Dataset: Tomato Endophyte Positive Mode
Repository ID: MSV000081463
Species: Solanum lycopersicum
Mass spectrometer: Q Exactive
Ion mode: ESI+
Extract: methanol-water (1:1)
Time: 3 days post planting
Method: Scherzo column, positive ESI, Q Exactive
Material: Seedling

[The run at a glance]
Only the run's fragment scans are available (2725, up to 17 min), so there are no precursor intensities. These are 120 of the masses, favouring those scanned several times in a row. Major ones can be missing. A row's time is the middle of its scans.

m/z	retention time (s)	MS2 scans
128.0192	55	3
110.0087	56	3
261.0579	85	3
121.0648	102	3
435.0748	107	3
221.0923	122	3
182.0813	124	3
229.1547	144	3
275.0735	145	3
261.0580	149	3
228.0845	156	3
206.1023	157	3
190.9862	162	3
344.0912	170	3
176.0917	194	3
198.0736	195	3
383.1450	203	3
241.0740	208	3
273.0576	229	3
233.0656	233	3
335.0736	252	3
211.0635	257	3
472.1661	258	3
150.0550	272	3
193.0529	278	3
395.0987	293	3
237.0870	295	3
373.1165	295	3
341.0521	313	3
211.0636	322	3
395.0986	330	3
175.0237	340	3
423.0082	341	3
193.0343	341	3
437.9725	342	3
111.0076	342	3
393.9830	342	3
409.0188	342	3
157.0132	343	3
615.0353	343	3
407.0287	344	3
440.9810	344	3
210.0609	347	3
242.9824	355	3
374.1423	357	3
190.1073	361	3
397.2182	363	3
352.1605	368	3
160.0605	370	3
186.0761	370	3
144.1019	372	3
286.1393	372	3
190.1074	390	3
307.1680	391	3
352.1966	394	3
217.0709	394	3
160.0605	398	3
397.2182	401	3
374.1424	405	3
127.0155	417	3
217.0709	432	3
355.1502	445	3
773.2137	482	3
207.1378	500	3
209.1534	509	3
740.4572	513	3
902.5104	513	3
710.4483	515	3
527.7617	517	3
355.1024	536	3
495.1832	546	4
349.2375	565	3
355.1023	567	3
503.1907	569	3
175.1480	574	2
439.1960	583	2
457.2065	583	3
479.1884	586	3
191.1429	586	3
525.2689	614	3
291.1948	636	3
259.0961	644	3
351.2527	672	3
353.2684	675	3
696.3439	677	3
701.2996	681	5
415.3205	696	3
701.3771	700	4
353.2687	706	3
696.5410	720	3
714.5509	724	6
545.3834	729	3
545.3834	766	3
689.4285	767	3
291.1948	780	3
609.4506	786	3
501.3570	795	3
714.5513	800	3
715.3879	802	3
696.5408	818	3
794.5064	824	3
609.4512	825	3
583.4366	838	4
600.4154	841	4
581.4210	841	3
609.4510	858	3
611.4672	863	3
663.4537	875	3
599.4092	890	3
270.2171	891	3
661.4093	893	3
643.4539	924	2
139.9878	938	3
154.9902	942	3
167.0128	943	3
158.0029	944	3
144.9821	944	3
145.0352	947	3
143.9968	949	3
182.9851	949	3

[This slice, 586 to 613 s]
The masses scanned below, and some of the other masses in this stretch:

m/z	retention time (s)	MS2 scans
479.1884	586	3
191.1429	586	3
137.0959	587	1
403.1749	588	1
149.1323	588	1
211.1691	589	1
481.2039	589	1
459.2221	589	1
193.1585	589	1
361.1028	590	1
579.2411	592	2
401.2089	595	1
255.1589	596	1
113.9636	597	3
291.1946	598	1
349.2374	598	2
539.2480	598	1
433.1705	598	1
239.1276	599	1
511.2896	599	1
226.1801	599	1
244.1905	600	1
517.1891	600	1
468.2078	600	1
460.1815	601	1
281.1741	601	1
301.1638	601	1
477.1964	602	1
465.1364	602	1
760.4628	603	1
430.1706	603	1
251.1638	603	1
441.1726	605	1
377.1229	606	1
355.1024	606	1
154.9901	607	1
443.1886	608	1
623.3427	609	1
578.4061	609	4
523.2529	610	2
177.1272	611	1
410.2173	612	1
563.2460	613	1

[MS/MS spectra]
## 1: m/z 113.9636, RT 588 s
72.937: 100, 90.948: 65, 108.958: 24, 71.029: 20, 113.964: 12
Reads as iron adduct ion (FeC2H4NO+).

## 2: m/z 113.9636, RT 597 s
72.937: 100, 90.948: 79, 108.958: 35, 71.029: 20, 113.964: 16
Reads as iron adduct ion (FeC2H4NO+).

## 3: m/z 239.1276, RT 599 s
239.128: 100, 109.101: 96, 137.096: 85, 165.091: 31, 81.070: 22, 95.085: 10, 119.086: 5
The ion is C13H19O4+.
Peaks:
m/z 81.070 C6H9+
m/z 95.085 C7H11+
m/z 109.101 C8H13+
m/z 119.086 C9H11+
m/z 137.096 C9H13O+
m/z 165.091 C10H13O2+ (loss of C3H6O2)
m/z 239.128 precursor

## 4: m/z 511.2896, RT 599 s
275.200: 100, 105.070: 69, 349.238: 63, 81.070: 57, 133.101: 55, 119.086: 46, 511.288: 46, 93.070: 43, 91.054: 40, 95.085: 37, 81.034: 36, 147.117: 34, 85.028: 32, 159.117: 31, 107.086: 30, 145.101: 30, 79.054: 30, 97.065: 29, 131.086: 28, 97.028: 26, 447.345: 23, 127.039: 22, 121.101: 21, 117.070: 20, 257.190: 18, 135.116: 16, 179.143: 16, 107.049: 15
The ion is C27H43O9+.
Peaks:
m/z 79.054 C6H7+
m/z 81.034 C5H5O+
m/z 81.070 C6H9+
m/z 85.028 C4H5O2+
m/z 91.054 C7H7+
m/z 93.070 C7H9+
m/z 95.085 C7H11+
m/z 97.028 C5H5O2+
m/z 97.065 C6H9O+
m/z 105.070 C8H9+
m/z 107.049 C7H7O+
m/z 107.086 C8H11+
m/z 117.070 C9H9+
m/z 119.086 C9H11+
m/z 121.101 C9H13+
m/z 127.039 C6H7O3+
m/z 131.086 C10H11+
m/z 133.101 C10H13+
m/z 135.116 C10H15+
m/z 145.101 C11H13+
m/z 147.117 C11H15+
m/z 159.117 C12H15+
m/z 179.143 C12H19O+
m/z 257.190 C18H25O+
m/z 275.200 C18H27O2+
m/z 349.238 C21H33O4+
m/z 511.288 precursor

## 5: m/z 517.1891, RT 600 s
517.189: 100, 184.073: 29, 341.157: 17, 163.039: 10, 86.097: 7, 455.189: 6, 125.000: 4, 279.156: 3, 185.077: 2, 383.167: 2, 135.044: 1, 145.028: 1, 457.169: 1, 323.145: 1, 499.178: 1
Neutral losses: C6H8O6 to 341.157. Low-mass fragments fit 86.097 C5H12N+. No confident formula. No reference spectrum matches.

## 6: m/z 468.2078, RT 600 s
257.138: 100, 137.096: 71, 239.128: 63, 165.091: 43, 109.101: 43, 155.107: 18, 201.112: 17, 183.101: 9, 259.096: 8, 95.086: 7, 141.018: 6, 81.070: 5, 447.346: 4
Ion C19H34NO12+, likely [M+NH4]+ of C19H30O12; structure open. Class: Fatty Acyls.
Peaks:
m/z 81.070 C6H9+
m/z 95.086 C7H11+
m/z 109.101 C8H13+
m/z 137.096 C9H13O+
m/z 141.018 C6H5O4+
m/z 155.107 C9H15O2+
m/z 165.091 C10H13O2+
m/z 183.101 C10H15O3+
m/z 201.112 C10H17O4+
m/z 239.128 C13H19O4+
m/z 257.138 C13H21O5+

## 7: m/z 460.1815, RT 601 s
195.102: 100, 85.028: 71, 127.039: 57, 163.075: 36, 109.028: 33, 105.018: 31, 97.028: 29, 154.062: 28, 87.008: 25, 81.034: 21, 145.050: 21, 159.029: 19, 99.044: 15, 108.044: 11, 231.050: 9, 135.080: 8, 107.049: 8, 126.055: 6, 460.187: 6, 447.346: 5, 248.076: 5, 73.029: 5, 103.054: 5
Ion C20H30NO11+, likely [M+NH4]+ of C20H26O11; structure open.
Chance of each structure for C20H26O11 [M+NH4]+:
C=CCc1cc(OC)c(OC2OC(COC(=O)CC(=O)O)C(O)C(O)C2O)c(OC)c1 (in silico): 0.11
something else: 0.89
Peaks:
m/z 73.029 C3H5O2+
m/z 81.034 C5H5O+
m/z 85.028 C4H5O2+
m/z 87.008 C3H3O3+
m/z 97.028 C5H5O2+
m/z 99.044 C5H7O2+
m/z 103.054 C8H7+
m/z 105.018 C3H5O4+
m/z 107.049 C7H7O+
m/z 109.028 C6H5O2+
m/z 127.039 C6H7O3+
m/z 135.080 C9H11O+
m/z 145.050 C6H9O4+
m/z 154.062 C8H10O3+•
m/z 159.029 C6H7O5+
m/z 163.075 C10H11O2+
m/z 195.102 C11H15O3+
m/z 231.050 C9H11O7+
m/z 248.076 C9H14NO7+
m/z 460.187 precursor

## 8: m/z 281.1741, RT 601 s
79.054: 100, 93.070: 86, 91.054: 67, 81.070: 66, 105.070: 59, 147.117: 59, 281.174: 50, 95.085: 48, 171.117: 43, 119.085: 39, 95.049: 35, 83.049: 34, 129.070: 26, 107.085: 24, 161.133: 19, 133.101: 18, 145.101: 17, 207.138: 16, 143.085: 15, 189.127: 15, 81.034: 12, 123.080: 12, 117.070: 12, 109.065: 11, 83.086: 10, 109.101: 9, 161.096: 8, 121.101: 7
The ion is C16H25O4+.
Peaks:
m/z 79.054 C6H7+
m/z 81.034 C5H5O+
m/z 81.070 C6H9+
m/z 83.049 C5H7O+
m/z 83.086 C6H11+
m/z 91.054 C7H7+
m/z 93.070 C7H9+
m/z 95.049 C6H7O+
m/z 95.085 C7H11+
m/z 105.070 C8H9+
m/z 107.085 C8H11+
m/z 109.065 C7H9O+
m/z 109.101 C8H13+
m/z 117.070 C9H9+
m/z 119.085 C9H11+
m/z 121.101 C9H13+
m/z 123.080 C8H11O+
m/z 129.070 C10H9+
m/z 133.101 C10H13+
m/z 143.085 C11H11+
m/z 145.101 C11H13+
m/z 147.117 C11H15+
m/z 161.096 C11H13O+
m/z 161.133 C12H17+
m/z 171.117 C13H15+
m/z 189.127 C13H17O+ (loss of C3H8O3)
m/z 207.138 C13H19O2+ (loss of C3H6O2)
m/z 281.174 precursor

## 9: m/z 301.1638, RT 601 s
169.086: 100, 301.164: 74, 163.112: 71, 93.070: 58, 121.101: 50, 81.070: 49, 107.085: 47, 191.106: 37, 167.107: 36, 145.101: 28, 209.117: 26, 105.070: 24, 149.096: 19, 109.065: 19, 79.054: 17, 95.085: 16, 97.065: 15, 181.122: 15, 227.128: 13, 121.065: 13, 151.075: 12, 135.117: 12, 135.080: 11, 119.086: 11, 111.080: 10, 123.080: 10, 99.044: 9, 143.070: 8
Best ion formula, uncertain: C15H25O6+.
Peaks:
m/z 79.054 C6H7+
m/z 81.070 C6H9+
m/z 93.070 C7H9+
m/z 95.085 C7H11+
m/z 97.065 C6H9O+
m/z 99.044 C5H7O2+
m/z 105.070 C8H9+
m/z 107.085 C8H11+
m/z 109.065 C7H9O+
m/z 111.080 C7H11O+
m/z 119.086 C9H11+
m/z 121.065 C8H9O+
m/z 121.101 C9H13+
m/z 123.080 C8H11O+
m/z 135.080 C9H11O+
m/z 135.117 C10H15+
m/z 143.070 C7H11O3+
m/z 145.101 C11H13+
m/z 149.096 C10H13O+
m/z 151.075 C9H11O2+
m/z 163.112 C11H15O+
m/z 167.107 C10H15O2+
m/z 169.086 C9H13O3+
m/z 181.122 C11H17O2+
m/z 191.106 C12H15O2+
m/z 209.117 C12H17O3+ (loss of C3H8O3)
m/z 227.128 C12H19O4+ (loss of C3H6O2)
m/z 301.164 precursor

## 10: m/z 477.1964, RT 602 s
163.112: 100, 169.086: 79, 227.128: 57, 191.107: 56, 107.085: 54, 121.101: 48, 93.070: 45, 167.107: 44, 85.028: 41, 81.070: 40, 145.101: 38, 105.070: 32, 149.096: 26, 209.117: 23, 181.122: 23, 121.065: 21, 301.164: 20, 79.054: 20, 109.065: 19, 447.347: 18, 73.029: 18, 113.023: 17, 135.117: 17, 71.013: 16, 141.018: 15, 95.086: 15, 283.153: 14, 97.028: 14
Ion C21H33O12+, likely [M+H]+ of C21H32O12; structure open.
Peaks:
m/z 71.013 C3H3O2+
m/z 73.029 C3H5O2+
m/z 79.054 C6H7+
m/z 81.070 C6H9+
m/z 85.028 C4H5O2+
m/z 93.070 C7H9+
m/z 95.086 C7H11+
m/z 97.028 C5H5O2+
m/z 105.070 C8H9+
m/z 107.085 C8H11+
m/z 109.065 C7H9O+
m/z 113.023 C5H5O3+
m/z 121.065 C8H9O+
m/z 121.101 C9H13+
m/z 135.117 C10H15+
m/z 141.018 C6H5O4+
m/z 145.101 C11H13+
m/z 149.096 C10H13O+
m/z 163.112 C11H15O+
m/z 167.107 C10H15O2+
m/z 169.086 C9H13O3+
m/z 181.122 C11H17O2+
m/z 191.107 C12H15O2+
m/z 209.117 C12H17O3+
m/z 227.128 C12H19O4+
m/z 283.153 C15H23O5+
m/z 301.164 C15H25O6+

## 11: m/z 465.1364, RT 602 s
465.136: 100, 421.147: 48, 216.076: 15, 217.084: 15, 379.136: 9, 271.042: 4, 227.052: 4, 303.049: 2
Appears at about the same time as scan 7, and the two masses fit one molecule, C20H26O11, as [M+NH4]+ there and [M+Na]+ here. The ion is then C20H26NaO11+.
Chance of each structure for C20H26O11 [M+Na]+:
CC=Cc1cc(OC)c(OC2OC(COC(=O)CC(=O)O)C(O)C(O)C2O)c(OC)c1 (in silico): 0.18
something else: 0.82
Peaks:
m/z 216.076 C11H13NaO3+•
m/z 217.084 C11H14NaO3+
m/z 227.052 C8H12NaO6+
m/z 271.042 C9H12NaO8+
m/z 379.136 C17H24NaO8+ (loss of C3H2O3)
m/z 421.147 C19H26NaO9+ (loss of CO2)
m/z 465.136 precursor

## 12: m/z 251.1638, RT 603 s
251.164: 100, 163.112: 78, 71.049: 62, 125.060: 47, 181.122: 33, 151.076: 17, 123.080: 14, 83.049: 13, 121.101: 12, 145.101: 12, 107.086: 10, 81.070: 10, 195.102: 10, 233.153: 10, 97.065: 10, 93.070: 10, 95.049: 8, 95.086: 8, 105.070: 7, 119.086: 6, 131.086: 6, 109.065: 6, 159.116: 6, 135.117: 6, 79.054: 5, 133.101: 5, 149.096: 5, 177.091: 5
Ion C15H23O3+, likely [M+H]+ of C15H22O3; structure open.
Peaks:
m/z 71.049 C4H7O+
m/z 79.054 C6H7+
m/z 81.070 C6H9+
m/z 83.049 C5H7O+
m/z 93.070 C7H9+
m/z 95.049 C6H7O+
m/z 95.086 C7H11+
m/z 97.065 C6H9O+
m/z 105.070 C8H9+
m/z 107.086 C8H11+
m/z 109.065 C7H9O+
m/z 119.086 C9H11+
m/z 121.101 C9H13+
m/z 123.080 C8H11O+
m/z 125.060 C7H9O2+
m/z 131.086 C10H11+
m/z 133.101 C10H13+
m/z 135.117 C10H15+
m/z 145.101 C11H13+
m/z 149.096 C10H13O+
m/z 151.076 C9H11O2+
m/z 159.116 C12H15+ (loss of C3H8O3)
m/z 163.112 C11H15O+ (loss of C4H8O2)
m/z 177.091 C11H13O2+ (loss of C4H10O)
m/z 181.122 C11H17O2+ (loss of C4H6O)
m/z 195.102 C11H15O3+ (loss of C4H8)
m/z 233.153 C15H21O2+ (loss of H2O)
m/z 251.164 precursor

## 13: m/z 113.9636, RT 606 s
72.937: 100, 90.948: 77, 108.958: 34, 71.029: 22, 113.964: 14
Reads as iron adduct ion (FeC2H4NO+).

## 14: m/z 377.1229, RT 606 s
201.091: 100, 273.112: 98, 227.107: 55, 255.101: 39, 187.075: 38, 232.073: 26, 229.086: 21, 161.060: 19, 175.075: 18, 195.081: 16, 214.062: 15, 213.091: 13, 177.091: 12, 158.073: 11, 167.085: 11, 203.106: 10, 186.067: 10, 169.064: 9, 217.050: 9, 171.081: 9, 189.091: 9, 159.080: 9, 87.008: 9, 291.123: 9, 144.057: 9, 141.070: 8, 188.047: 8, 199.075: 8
Ion C19H21O8+, likely [M+H]+ of C19H20O8; structure open.
Peaks:
m/z 87.008 C3H3O3+
m/z 141.070 C11H9+
m/z 158.073 C11H10O+•
m/z 159.080 C11H11O+
m/z 161.060 C10H9O2+
m/z 167.085 C13H11+
m/z 169.064 C12H9O+
m/z 171.081 C12H11O+
m/z 175.075 C11H11O2+
m/z 177.091 C11H13O2+
m/z 186.067 C12H10O2+•
m/z 187.075 C12H11O2+
m/z 189.091 C12H13O2+
m/z 195.081 C14H11O+
m/z 199.075 C13H11O2+
m/z 201.091 C13H13O2+
m/z 203.106 C13H15O2+
m/z 213.091 C14H13O2+
m/z 214.062 C13H10O3+•
m/z 217.050 C12H9O4+
m/z 227.107 C15H15O2+
m/z 229.086 C14H13O3+
m/z 232.073 C13H12O4+•
m/z 255.101 C16H15O3+
m/z 273.112 C16H17O4+
m/z 291.123 C16H19O5+ (loss of C3H2O3)

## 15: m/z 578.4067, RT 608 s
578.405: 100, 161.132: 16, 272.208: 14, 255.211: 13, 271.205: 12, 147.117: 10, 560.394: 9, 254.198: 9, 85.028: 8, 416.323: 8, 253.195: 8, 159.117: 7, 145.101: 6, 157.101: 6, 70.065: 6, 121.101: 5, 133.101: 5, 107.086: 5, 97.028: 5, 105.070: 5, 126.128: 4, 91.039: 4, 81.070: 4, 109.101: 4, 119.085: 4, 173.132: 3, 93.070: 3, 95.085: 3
[M+H]+ of C33H55NO7; a weak lead is CC1CCC2(NC1)OC1CC3C4CCC5CC(OC6OC(CO)C(O)C(O)C6O)CCC5(C)C4CCC3(C)C1C2C or something close to it. Class: Steroids and steroid derivatives. This scan alone may not settle the call.
Peaks:
m/z 70.065 C4H8N+
m/z 81.070 C6H9+
m/z 85.028 C4H5O2+
m/z 91.039 C3H7O3+
m/z 93.070 C7H9+
m/z 95.085 C7H11+
m/z 97.028 C5H5O2+
m/z 105.070 C8H9+
m/z 107.086 C8H11+
m/z 109.101 C8H13+
m/z 119.085 C9H11+
m/z 121.101 C9H13+
m/z 126.128 C8H16N+
m/z 133.101 C10H13+
m/z 145.101 C11H13+
m/z 147.117 C11H15+
m/z 157.101 C12H13+
m/z 159.117 C12H15+
m/z 161.132 C12H17+
m/z 173.132 C13H17+
m/z 253.195 C19H25+
m/z 255.211 C19H27+
m/z 271.205 C19H27O+
m/z 560.394 C33H54NO6+ (loss of H2O)
m/z 578.405 precursor

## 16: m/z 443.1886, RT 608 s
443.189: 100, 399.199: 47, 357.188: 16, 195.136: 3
Ion C19H32NaO10+, likely [M+Na]+ of C19H32O10; structure open.
Peaks:
m/z 195.136 C10H20NaO2+
m/z 357.188 C16H30NaO7+ (loss of C3H2O3)
m/z 399.199 C18H32NaO8+ (loss of CO2)
m/z 443.189 precursor

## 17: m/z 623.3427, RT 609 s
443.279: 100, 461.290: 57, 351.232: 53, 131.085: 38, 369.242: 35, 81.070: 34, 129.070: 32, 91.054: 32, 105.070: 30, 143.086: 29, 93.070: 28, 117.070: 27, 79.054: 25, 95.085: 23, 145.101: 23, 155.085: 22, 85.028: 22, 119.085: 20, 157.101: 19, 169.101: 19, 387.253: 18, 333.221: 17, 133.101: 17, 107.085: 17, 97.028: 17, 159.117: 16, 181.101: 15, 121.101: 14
The ion is C33H51O11+.
Peaks:
m/z 79.054 C6H7+
m/z 81.070 C6H9+
m/z 85.028 C4H5O2+
m/z 91.054 C7H7+
m/z 93.070 C7H9+
m/z 95.085 C7H11+
m/z 97.028 C5H5O2+
m/z 105.070 C8H9+
m/z 107.085 C8H11+
m/z 117.070 C9H9+
m/z 119.085 C9H11+
m/z 121.101 C9H13+
m/z 129.070 C10H9+
m/z 131.085 C10H11+
m/z 133.101 C10H13+
m/z 143.086 C11H11+
m/z 145.101 C11H13+
m/z 155.085 C12H11+
m/z 157.101 C12H13+
m/z 159.117 C12H15+
m/z 169.101 C13H13+
m/z 181.101 C14H13+
m/z 333.221 C24H29O+
m/z 351.232 C24H31O2+
m/z 369.242 C24H33O3+
m/z 387.253 C24H35O4+
m/z 443.279 C27H39O5+
m/z 461.290 C27H41O6+

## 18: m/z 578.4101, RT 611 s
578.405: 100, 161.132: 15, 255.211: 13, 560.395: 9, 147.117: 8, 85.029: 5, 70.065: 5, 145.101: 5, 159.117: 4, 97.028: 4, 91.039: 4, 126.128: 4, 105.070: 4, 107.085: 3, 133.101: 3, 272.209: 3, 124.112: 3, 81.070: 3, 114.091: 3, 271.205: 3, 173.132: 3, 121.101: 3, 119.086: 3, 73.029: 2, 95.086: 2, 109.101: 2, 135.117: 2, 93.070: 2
Low-mass fragments fit 173.132 C13H17+, 161.132 C12H17+, 159.117 C12H15+, 147.117 C11H15+, 145.101 C11H13+, 135.117 C10H15+, 133.101 C10H13+, 126.128 C8H16N+, 124.112 C8H14N+, 121.101 C9H13+, 119.086 C9H11+, 114.091 C6H12NO+, 109.101 C8H13+, 107.085 C8H11+, 105.070 C8H9+, 97.028 C5H5O2+, 95.086 C7H11+, 93.070 C7H9+, 91.039 C3H7O3+, 85.029 C4H5O2+, 81.070 C6H9+, 73.029 C3H5O2+, 70.065 C4H8N+. Commonly read as 70.065 (proline immonium), though other structures fit. No confident formula. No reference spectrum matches.

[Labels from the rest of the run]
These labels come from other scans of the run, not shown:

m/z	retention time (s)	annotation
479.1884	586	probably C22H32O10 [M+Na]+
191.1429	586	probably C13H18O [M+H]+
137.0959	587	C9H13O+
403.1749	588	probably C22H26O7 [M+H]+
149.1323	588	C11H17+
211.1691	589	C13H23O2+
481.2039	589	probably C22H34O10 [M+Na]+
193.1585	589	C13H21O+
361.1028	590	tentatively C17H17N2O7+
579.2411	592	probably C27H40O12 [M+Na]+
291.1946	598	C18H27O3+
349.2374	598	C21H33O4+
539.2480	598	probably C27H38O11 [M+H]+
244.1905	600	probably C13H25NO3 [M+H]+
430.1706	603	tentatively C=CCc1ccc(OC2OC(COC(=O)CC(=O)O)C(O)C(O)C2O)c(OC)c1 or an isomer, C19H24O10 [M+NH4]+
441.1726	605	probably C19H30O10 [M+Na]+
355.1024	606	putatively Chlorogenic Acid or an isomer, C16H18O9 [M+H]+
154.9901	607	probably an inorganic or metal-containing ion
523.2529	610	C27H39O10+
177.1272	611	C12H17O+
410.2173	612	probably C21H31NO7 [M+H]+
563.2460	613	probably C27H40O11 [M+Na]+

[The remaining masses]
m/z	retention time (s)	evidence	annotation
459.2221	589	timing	probably [M+H]+ of the molecule that gives 481.2039 (C22H34O10)
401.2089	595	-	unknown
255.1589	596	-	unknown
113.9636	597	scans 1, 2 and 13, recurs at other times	probably an iron adduct ion (perhaps background, or a peak's tail)
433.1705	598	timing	probably [M+H-H2O]+ of the molecule that gives 468.2078 (C19H30O12)
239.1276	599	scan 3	C13H19O4+
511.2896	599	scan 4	C27H43O9+
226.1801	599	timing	probably [M+H-H2O]+ of the molecule that gives 244.1905 (C13H25NO3)
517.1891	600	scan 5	unknown
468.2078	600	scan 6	probably C19H30O12 [M+NH4]+
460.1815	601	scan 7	probably C20H26O11 [M+NH4]+
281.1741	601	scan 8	C16H25O4+
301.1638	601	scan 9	tentatively C15H25O6+
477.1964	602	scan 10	probably C21H32O12 [M+H]+
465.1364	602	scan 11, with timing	probably [M+Na]+ of the molecule that gives 460.1815 (C20H26O11)
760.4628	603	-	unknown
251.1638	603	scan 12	probably C15H22O3 [M+H]+
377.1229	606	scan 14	probably C19H20O8 [M+H]+
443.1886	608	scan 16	probably C19H32O10 [M+Na]+
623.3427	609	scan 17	C33H51O11+
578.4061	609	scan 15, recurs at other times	tentatively CC1CCC2(NC1)OC1CC3C4CCC5CC(OC6OC(CO)C(O)C(O)C6O)CCC5(C)C4CCC3(C)C1C2C or an isomer, C33H55NO7 [M+H]+ (perhaps background, or a peak's tail)

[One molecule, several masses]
- At 589 s, 2 masses probably come from one molecule, C22H34O10: 481.2039 [M+Na]+ and 459.2221 [M+H]+.
- At 600 s, 2 masses probably come from one molecule, C13H25NO3: 244.1905 [M+H]+ and 226.1801 [M+H-H2O]+.
- At 600 s, 2 masses probably come from one molecule, C19H30O12: 468.2078 [M+NH4]+ and 433.1705 [M+H-H2O]+.
- At 601 s, 2 masses probably come from one molecule, C20H26O11: 460.1815 [M+NH4]+ and 465.1364 [M+Na]+.